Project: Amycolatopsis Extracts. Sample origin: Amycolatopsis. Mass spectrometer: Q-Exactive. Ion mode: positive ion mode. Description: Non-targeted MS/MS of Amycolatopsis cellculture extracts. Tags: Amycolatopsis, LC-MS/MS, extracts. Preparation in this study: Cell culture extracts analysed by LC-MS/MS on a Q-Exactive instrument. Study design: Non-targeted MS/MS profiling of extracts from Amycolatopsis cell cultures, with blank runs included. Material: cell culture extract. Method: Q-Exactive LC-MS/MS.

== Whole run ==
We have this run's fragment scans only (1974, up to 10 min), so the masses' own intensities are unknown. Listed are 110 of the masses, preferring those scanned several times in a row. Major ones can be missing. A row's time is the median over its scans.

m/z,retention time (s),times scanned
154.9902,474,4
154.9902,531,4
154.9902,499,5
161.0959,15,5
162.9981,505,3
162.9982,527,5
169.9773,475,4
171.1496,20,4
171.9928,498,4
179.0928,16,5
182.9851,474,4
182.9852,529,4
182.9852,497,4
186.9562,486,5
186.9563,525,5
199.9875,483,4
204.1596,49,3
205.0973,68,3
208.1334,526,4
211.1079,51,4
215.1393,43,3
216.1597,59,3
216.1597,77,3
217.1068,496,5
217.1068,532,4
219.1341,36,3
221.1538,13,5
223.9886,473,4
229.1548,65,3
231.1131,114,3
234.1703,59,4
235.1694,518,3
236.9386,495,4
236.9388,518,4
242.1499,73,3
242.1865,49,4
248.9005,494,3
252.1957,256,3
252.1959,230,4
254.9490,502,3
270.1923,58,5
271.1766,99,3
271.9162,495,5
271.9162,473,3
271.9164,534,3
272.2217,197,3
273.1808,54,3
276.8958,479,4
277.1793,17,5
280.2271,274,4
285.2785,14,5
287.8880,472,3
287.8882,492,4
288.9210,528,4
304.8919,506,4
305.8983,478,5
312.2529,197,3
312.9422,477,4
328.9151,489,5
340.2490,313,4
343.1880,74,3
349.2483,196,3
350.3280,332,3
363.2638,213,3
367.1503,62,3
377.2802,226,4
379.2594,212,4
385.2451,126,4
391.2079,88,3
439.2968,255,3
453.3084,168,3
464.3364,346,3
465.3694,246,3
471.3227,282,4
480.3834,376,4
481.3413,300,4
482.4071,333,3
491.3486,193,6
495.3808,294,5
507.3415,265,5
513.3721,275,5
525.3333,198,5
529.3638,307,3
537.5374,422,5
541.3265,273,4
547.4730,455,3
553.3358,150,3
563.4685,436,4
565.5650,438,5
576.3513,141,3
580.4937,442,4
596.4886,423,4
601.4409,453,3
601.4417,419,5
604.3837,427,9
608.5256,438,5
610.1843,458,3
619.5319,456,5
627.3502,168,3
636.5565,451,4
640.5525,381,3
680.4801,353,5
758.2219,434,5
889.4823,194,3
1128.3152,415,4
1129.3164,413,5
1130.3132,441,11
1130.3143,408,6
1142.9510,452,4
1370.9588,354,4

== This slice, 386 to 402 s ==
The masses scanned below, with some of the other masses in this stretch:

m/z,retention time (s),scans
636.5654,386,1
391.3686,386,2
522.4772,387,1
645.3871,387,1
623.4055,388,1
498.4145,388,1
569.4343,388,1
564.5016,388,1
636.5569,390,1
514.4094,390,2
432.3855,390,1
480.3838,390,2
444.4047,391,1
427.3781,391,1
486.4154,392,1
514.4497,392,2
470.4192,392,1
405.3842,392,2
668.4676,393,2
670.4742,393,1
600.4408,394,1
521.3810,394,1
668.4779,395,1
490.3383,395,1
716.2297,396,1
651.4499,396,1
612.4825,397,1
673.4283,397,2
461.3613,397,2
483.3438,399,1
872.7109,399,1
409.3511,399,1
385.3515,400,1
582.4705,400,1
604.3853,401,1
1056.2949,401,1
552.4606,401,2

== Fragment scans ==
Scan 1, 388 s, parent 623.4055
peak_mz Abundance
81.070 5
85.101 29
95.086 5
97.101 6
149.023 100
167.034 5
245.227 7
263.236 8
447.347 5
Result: Tentative composition C40H56NaO4+. Confidence 0.51.
Fragment ions:
  245.227: C18H29+
  167.034: C8H7O4+
  149.023: C8H5O3+
  97.101: C7H13+
  95.086: C7H11+
  85.101: C6H13+
  81.070: C6H9+

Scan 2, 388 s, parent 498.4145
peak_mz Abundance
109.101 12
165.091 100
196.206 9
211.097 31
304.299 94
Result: Tentative formulas, best first: C29H56NO5+, score 0.86. Assuming C29H56NO5+: peaks explained: 304.299 C21H38N+, 211.097 C11H15O4+, 196.206 C13H26N+, 165.091 C10H13O2+, 109.101 C8H13+.

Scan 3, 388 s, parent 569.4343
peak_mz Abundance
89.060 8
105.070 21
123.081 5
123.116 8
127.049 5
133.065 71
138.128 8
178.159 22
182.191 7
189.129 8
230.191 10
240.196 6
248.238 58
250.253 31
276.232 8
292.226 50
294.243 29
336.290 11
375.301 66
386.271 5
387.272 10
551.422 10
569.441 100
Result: Precursor loses H2O to 551.422. By mass alone: 138.128 C9H16N+, 127.049 C5H7N2O2+, 123.116 C9H15+, 123.081 C8H11O+, 105.070 C8H9+, 89.060 C4H9O2+. Tentative formulas, best first: C35H57N2O4+, score 0.26.

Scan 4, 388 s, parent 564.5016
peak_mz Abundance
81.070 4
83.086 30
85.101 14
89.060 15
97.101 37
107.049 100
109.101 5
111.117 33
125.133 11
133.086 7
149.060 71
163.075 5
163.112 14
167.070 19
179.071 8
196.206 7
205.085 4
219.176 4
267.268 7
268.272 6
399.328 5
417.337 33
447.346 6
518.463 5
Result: By mass alone: 133.086 C6H13O3+, 125.133 C9H17+, 111.117 C8H15+, 97.101 C7H13+, 89.060 C4H9O2+, 85.101 C6H13+, 83.086 C6H11+. Tentative formulas, best first: C35H66NO4+, score 0.19.

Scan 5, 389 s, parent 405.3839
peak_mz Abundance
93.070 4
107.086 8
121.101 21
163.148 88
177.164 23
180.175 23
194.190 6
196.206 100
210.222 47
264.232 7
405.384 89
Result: Tentative composition C26H49N2O+. Confidence 0.81.
Fragment ions:
  405.384: C26H49N2O+ precursor
  264.232: C17H30NO+
  210.222: C14H28N+
  196.206: C13H26N+
  194.190: C13H24N+
  180.175: C12H22N+
  177.164: C13H21+
  163.148: C12H19+
  121.101: C9H13+
  107.086: C8H11+
  93.070: C7H9+

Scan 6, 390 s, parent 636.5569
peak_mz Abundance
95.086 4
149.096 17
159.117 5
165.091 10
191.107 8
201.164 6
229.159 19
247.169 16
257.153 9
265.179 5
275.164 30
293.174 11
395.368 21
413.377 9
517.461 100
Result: C39H74NO5+; most likely C39H70O5 as [M+NH4]+. No structure assigned. Confidence 0.96.
Fragment ions:
  517.461: C34H61O3+
  293.174: C17H25O4+
  275.164: C17H23O3+
  265.179: C16H25O3+
  257.153: C17H21O2+
  247.169: C16H23O2+
  229.159: C16H21O+
  201.164: C15H21+
  191.107: C12H15O2+
  165.091: C10H13O2+
  159.117: C12H15+
  149.096: C10H13O+
  95.086: C7H11+

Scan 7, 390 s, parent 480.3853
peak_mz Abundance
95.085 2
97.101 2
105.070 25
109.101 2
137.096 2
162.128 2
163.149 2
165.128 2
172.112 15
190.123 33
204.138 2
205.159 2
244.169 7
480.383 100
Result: Tentative composition C32H50NO2+. Confidence 0.81.
Fragment ions:
  480.383: C32H50NO2+ precursor
  244.169: C16H22NO+
  205.159: C14H21O+
  204.138: C13H18NO+
  190.123: C12H16NO+
  172.112: C12H14N+
  165.128: C11H17O+
  163.149: C12H19+
  162.128: C11H16N+
  137.096: C9H13O+
  109.101: C8H13+
  105.070: C8H9+
  97.101: C7H13+
  95.085: C7H11+

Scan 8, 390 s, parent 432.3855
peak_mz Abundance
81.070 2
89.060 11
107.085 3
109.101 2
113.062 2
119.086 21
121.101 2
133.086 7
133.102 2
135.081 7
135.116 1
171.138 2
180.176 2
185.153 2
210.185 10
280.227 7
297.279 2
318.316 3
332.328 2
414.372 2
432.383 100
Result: By mass alone: 135.116 C10H15+, 133.102 C10H13+, 133.086 C6H13O3+, 121.101 C9H13+, 119.086 C9H11+, 109.101 C8H13+, 107.085 C8H11+, 89.060 C4H9O2+, 81.070 C6H9+. Possible markers: 133.086 (polyethylene glycol unit), 89.060 (polyethylene glycol unit).

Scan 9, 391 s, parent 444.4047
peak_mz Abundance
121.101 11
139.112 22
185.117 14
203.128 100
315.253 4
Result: Composition C26H54NO4+; not identified further. Confidence 1.00. Likely class: Fatty Acyls.
Fragment ions:
  315.253: C18H35O4+
  203.128: C10H19O4+
  185.117: C10H17O3+
  139.112: C9H15O+
  121.101: C9H13+

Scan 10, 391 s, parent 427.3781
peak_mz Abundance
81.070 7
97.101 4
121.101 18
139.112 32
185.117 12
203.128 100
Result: C26H51O4+; most likely C26H50O4 as [M+H]+. No structure assigned. Confidence 0.99.
Fragment ions:
  203.128: C10H19O4+
  185.117: C10H17O3+
  139.112: C9H15O+
  121.101: C9H13+
  97.101: C7H13+
  81.070: C6H9+
Ranked candidates for C26H50O4 [M+H]+:
  bis (2ethylhexyl) sebacate, CCCCC(CC)COC(=O)CCCCCCCCC(=O)OCC(CC)CCCC: 23%
  Dioctyl sebacate, CCCCCCCCOC(=O)CCCCCCCCC(=O)OCCCCCCCC: 9%
  10-O-(2-ethylhexyl) 1-O-octyl decanedioate, CCCCCCCCOC(=O)CCCCCCCCC(=O)OCC(CC)CCCC: 5%
  bis(6-methylheptyl) decanedioate, CC(C)CCCCCOC(=O)CCCCCCCCC(=O)OCCCCCC(C)C: 4%
  other: 59%

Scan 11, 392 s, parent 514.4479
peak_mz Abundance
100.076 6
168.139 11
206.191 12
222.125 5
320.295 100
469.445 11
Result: By mass alone: 168.139 C10H18NO+. Tentative formulas, best first: C30H60NO5+, score 0.35.

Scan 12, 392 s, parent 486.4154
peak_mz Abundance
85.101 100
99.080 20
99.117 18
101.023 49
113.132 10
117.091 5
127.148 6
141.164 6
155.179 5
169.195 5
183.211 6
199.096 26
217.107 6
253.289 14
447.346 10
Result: C28H56NO5+; most likely C28H52O5 as [M+NH4]+. No structure assigned. Confidence 0.98.
Fragment ions:
  253.289: C18H37+
  217.107: C10H17O5+
  199.096: C10H15O4+
  183.211: C13H27+
  169.195: C12H25+
  155.179: C11H23+
  141.164: C10H21+
  127.148: C9H19+
  117.091: C6H13O2+
  113.132: C8H17+
  101.023: C4H5O3+
  99.117: C7H15+
  99.080: C6H11O+
  85.101: C6H13+

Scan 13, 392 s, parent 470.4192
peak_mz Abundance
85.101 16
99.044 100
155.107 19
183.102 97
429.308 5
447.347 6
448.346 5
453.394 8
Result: Level 4: C28H56NO4+.
Fragment ions:
  453.394: C28H53O4+
  183.102: C10H15O3+
  155.107: C9H15O2+
  99.044: C5H7O2+
  85.101: C6H13+

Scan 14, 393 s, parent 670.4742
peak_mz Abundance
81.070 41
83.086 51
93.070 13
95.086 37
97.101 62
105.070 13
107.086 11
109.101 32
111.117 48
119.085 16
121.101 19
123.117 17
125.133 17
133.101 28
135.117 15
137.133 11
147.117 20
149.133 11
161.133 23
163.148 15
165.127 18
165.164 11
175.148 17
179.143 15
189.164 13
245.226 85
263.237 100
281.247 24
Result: Tentative composition C33H68NO12+. Confidence 0.65.
Fragment ions:
  281.247: C18H33O2+
  263.237: C18H31O+
  245.226: C18H29+
  189.164: C14H21+
  179.143: C12H19O+
  175.148: C13H19+
  165.164: C12H21+
  165.127: C11H17O+
  163.148: C12H19+
  161.133: C12H17+
  149.133: C11H17+
  147.117: C11H15+
  137.133: C10H17+
  135.117: C10H15+
  133.101: C10H13+
  125.133: C9H17+
  123.117: C9H15+
  121.101: C9H13+
  119.085: C9H11+
  111.117: C8H15+
  109.101: C8H13+
  107.086: C8H11+
  105.070: C8H9+
  97.101: C7H13+
  95.086: C7H11+
  93.070: C7H9+
  83.086: C6H11+
  81.070: C6H9+
Ranked candidates for C33H64O12 [M+NH4]+:
  CCCCCCCCC=CCCCCCCCC(=O)OCC(O)COCC(O)COCC(O)COCC(O)COCC(O)CO: 20%
  CCCCCCCCC=CCCCCCCCC(=O)OCC(COCC(O)CO)OCC(COCC(O)CO)OCC(O)CO: 4%
  other: 76%

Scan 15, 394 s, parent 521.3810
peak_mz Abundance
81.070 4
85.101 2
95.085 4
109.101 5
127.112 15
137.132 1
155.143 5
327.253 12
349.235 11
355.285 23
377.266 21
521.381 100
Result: C29H54NaO6+; most likely C29H54O6 as [M+Na]+. No structure assigned. Confidence 0.97. Likely class: Glycerolipids.
Fragment ions:
  521.381: C29H54NaO6+ precursor
  377.266: C21H38NaO4+
  355.285: C21H39O4+
  349.235: C19H34NaO4+
  327.253: C19H35O4+
  155.143: C10H19O+
  137.132: C10H17+
  127.112: C8H15O+
  109.101: C8H13+
  95.085: C7H11+
  85.101: C6H13+
  81.070: C6H9+

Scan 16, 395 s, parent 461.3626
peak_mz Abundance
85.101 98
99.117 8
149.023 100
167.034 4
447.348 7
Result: Composition C29H49O4+; not identified further. Confidence 0.99.
Fragment ions:
  447.348: C28H47O4+
  167.034: C8H7O4+
  149.023: C8H5O3+
  99.117: C7H15+
  85.101: C6H13+

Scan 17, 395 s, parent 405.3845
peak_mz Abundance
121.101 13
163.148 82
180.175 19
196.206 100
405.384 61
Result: Tentative composition C26H49N2O+. Confidence 0.81.
Fragment ions:
  405.384: C26H49N2O+ precursor
  196.206: C13H26N+
  180.175: C12H22N+
  163.148: C12H19+
  121.101: C9H13+

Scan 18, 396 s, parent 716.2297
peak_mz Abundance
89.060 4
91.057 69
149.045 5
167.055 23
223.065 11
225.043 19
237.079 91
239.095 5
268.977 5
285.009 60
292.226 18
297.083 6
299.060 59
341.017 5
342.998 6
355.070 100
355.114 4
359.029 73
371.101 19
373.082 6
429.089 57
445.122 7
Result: Reads as siloxane background ion. Confidence 0.95.

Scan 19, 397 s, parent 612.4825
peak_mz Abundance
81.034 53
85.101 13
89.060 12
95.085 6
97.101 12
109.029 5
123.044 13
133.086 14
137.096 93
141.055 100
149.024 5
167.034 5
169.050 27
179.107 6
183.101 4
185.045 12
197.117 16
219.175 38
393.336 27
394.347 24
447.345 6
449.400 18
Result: By mass alone: 109.029 C6H5O2+, 97.101 C7H13+, 95.085 C7H11+, 89.060 C4H9O2+, 85.101 C6H13+, 81.034 C5H5O+.

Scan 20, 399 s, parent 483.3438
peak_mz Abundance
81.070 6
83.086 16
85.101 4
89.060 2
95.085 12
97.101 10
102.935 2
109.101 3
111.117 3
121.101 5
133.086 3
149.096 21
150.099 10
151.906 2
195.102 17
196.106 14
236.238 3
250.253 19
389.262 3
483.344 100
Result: C29H48NaO4+; most likely C29H48O4 as [M+Na]+. No structure assigned. Another ion of the same compound would help confirm this. Confidence 0.89.
Fragment ions:
  483.344: C29H48NaO4+ precursor
  195.102: C11H15O3+
  149.096: C10H13O+
  121.101: C9H13+
  111.117: C8H15+
  109.101: C8H13+
  97.101: C7H13+
  95.085: C7H11+
  85.101: C6H13+
  83.086: C6H11+
  81.070: C6H9+

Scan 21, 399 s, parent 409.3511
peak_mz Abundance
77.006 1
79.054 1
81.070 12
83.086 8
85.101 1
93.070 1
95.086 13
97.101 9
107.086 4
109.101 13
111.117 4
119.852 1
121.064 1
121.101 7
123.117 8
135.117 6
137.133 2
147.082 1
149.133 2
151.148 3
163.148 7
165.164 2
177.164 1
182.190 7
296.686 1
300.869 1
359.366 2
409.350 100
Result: By mass alone: 165.164 C12H21+, 163.148 C12H19+, 151.148 C11H19+, 149.133 C11H17+, 137.133 C10H17+, 135.117 C10H15+, 123.117 C9H15+, 121.101 C9H13+, 111.117 C8H15+, 109.101 C8H13+, 107.086 C8H11+, 97.101 C7H13+, 95.086 C7H11+, 93.070 C7H9+, 85.101 C6H13+, 83.086 C6H11+, 81.070 C6H9+, 79.054 C6H7+.

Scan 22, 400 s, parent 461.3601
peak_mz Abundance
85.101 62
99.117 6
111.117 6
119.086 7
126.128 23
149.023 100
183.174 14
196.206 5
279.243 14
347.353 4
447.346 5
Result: Comes out with scan 20, and the two masses fit one molecule, C29H48O4, as [M+Na]+ there and [M+H]+ here. So this ion is probably C29H49O4+.
Fragment ions:
  447.346: C28H47O4+
  183.174: C12H23O+
  149.023: C8H5O3+
  119.086: C9H11+
  111.117: C8H15+
  99.117: C7H15+
  85.101: C6H13+

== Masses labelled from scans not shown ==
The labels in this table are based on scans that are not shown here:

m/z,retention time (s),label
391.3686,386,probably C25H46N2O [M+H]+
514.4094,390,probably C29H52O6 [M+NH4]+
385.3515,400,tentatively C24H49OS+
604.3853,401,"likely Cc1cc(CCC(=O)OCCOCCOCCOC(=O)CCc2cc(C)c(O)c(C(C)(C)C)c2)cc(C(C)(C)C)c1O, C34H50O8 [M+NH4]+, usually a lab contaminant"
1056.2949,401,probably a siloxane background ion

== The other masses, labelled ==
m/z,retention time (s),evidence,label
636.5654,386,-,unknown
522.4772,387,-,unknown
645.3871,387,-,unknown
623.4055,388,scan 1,tentatively C40H56NaO4+
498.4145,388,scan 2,unknown
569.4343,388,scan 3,unknown
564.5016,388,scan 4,unknown
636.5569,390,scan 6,probably C39H70O5 [M+NH4]+
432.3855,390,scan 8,unknown
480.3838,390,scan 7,tentatively C32H50NO2+
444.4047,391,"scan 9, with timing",probably [M+NH4]+ of the molecule that gives 427.3781 (C26H50O4)
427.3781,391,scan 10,probably C26H50O4 [M+H]+
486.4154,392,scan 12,probably C28H52O5 [M+NH4]+
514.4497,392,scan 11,unknown
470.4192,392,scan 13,C28H56NO4+
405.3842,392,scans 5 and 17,tentatively C26H49N2O+
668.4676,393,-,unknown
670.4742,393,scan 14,tentatively C33H68NO12+
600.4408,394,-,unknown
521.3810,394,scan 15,probably C29H54O6 [M+Na]+
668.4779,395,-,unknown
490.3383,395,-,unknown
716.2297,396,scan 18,probably a siloxane background ion
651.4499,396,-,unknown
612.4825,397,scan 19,unknown
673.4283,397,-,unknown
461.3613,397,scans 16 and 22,probably C29H48O4 [M+H]+
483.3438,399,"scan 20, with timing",probably [M+Na]+ of the molecule that gives 461.3613 (C29H48O4)
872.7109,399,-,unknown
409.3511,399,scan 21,unknown
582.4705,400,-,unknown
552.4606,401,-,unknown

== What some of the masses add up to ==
- At 391 s, 2 masses probably come from one molecule, C26H50O4: 427.3781 [M+H]+ and 444.4047 [M+NH4]+.
- At 397 s, 2 masses probably come from one molecule, C29H48O4: 461.3613 [M+H]+ and 483.3438 [M+Na]+.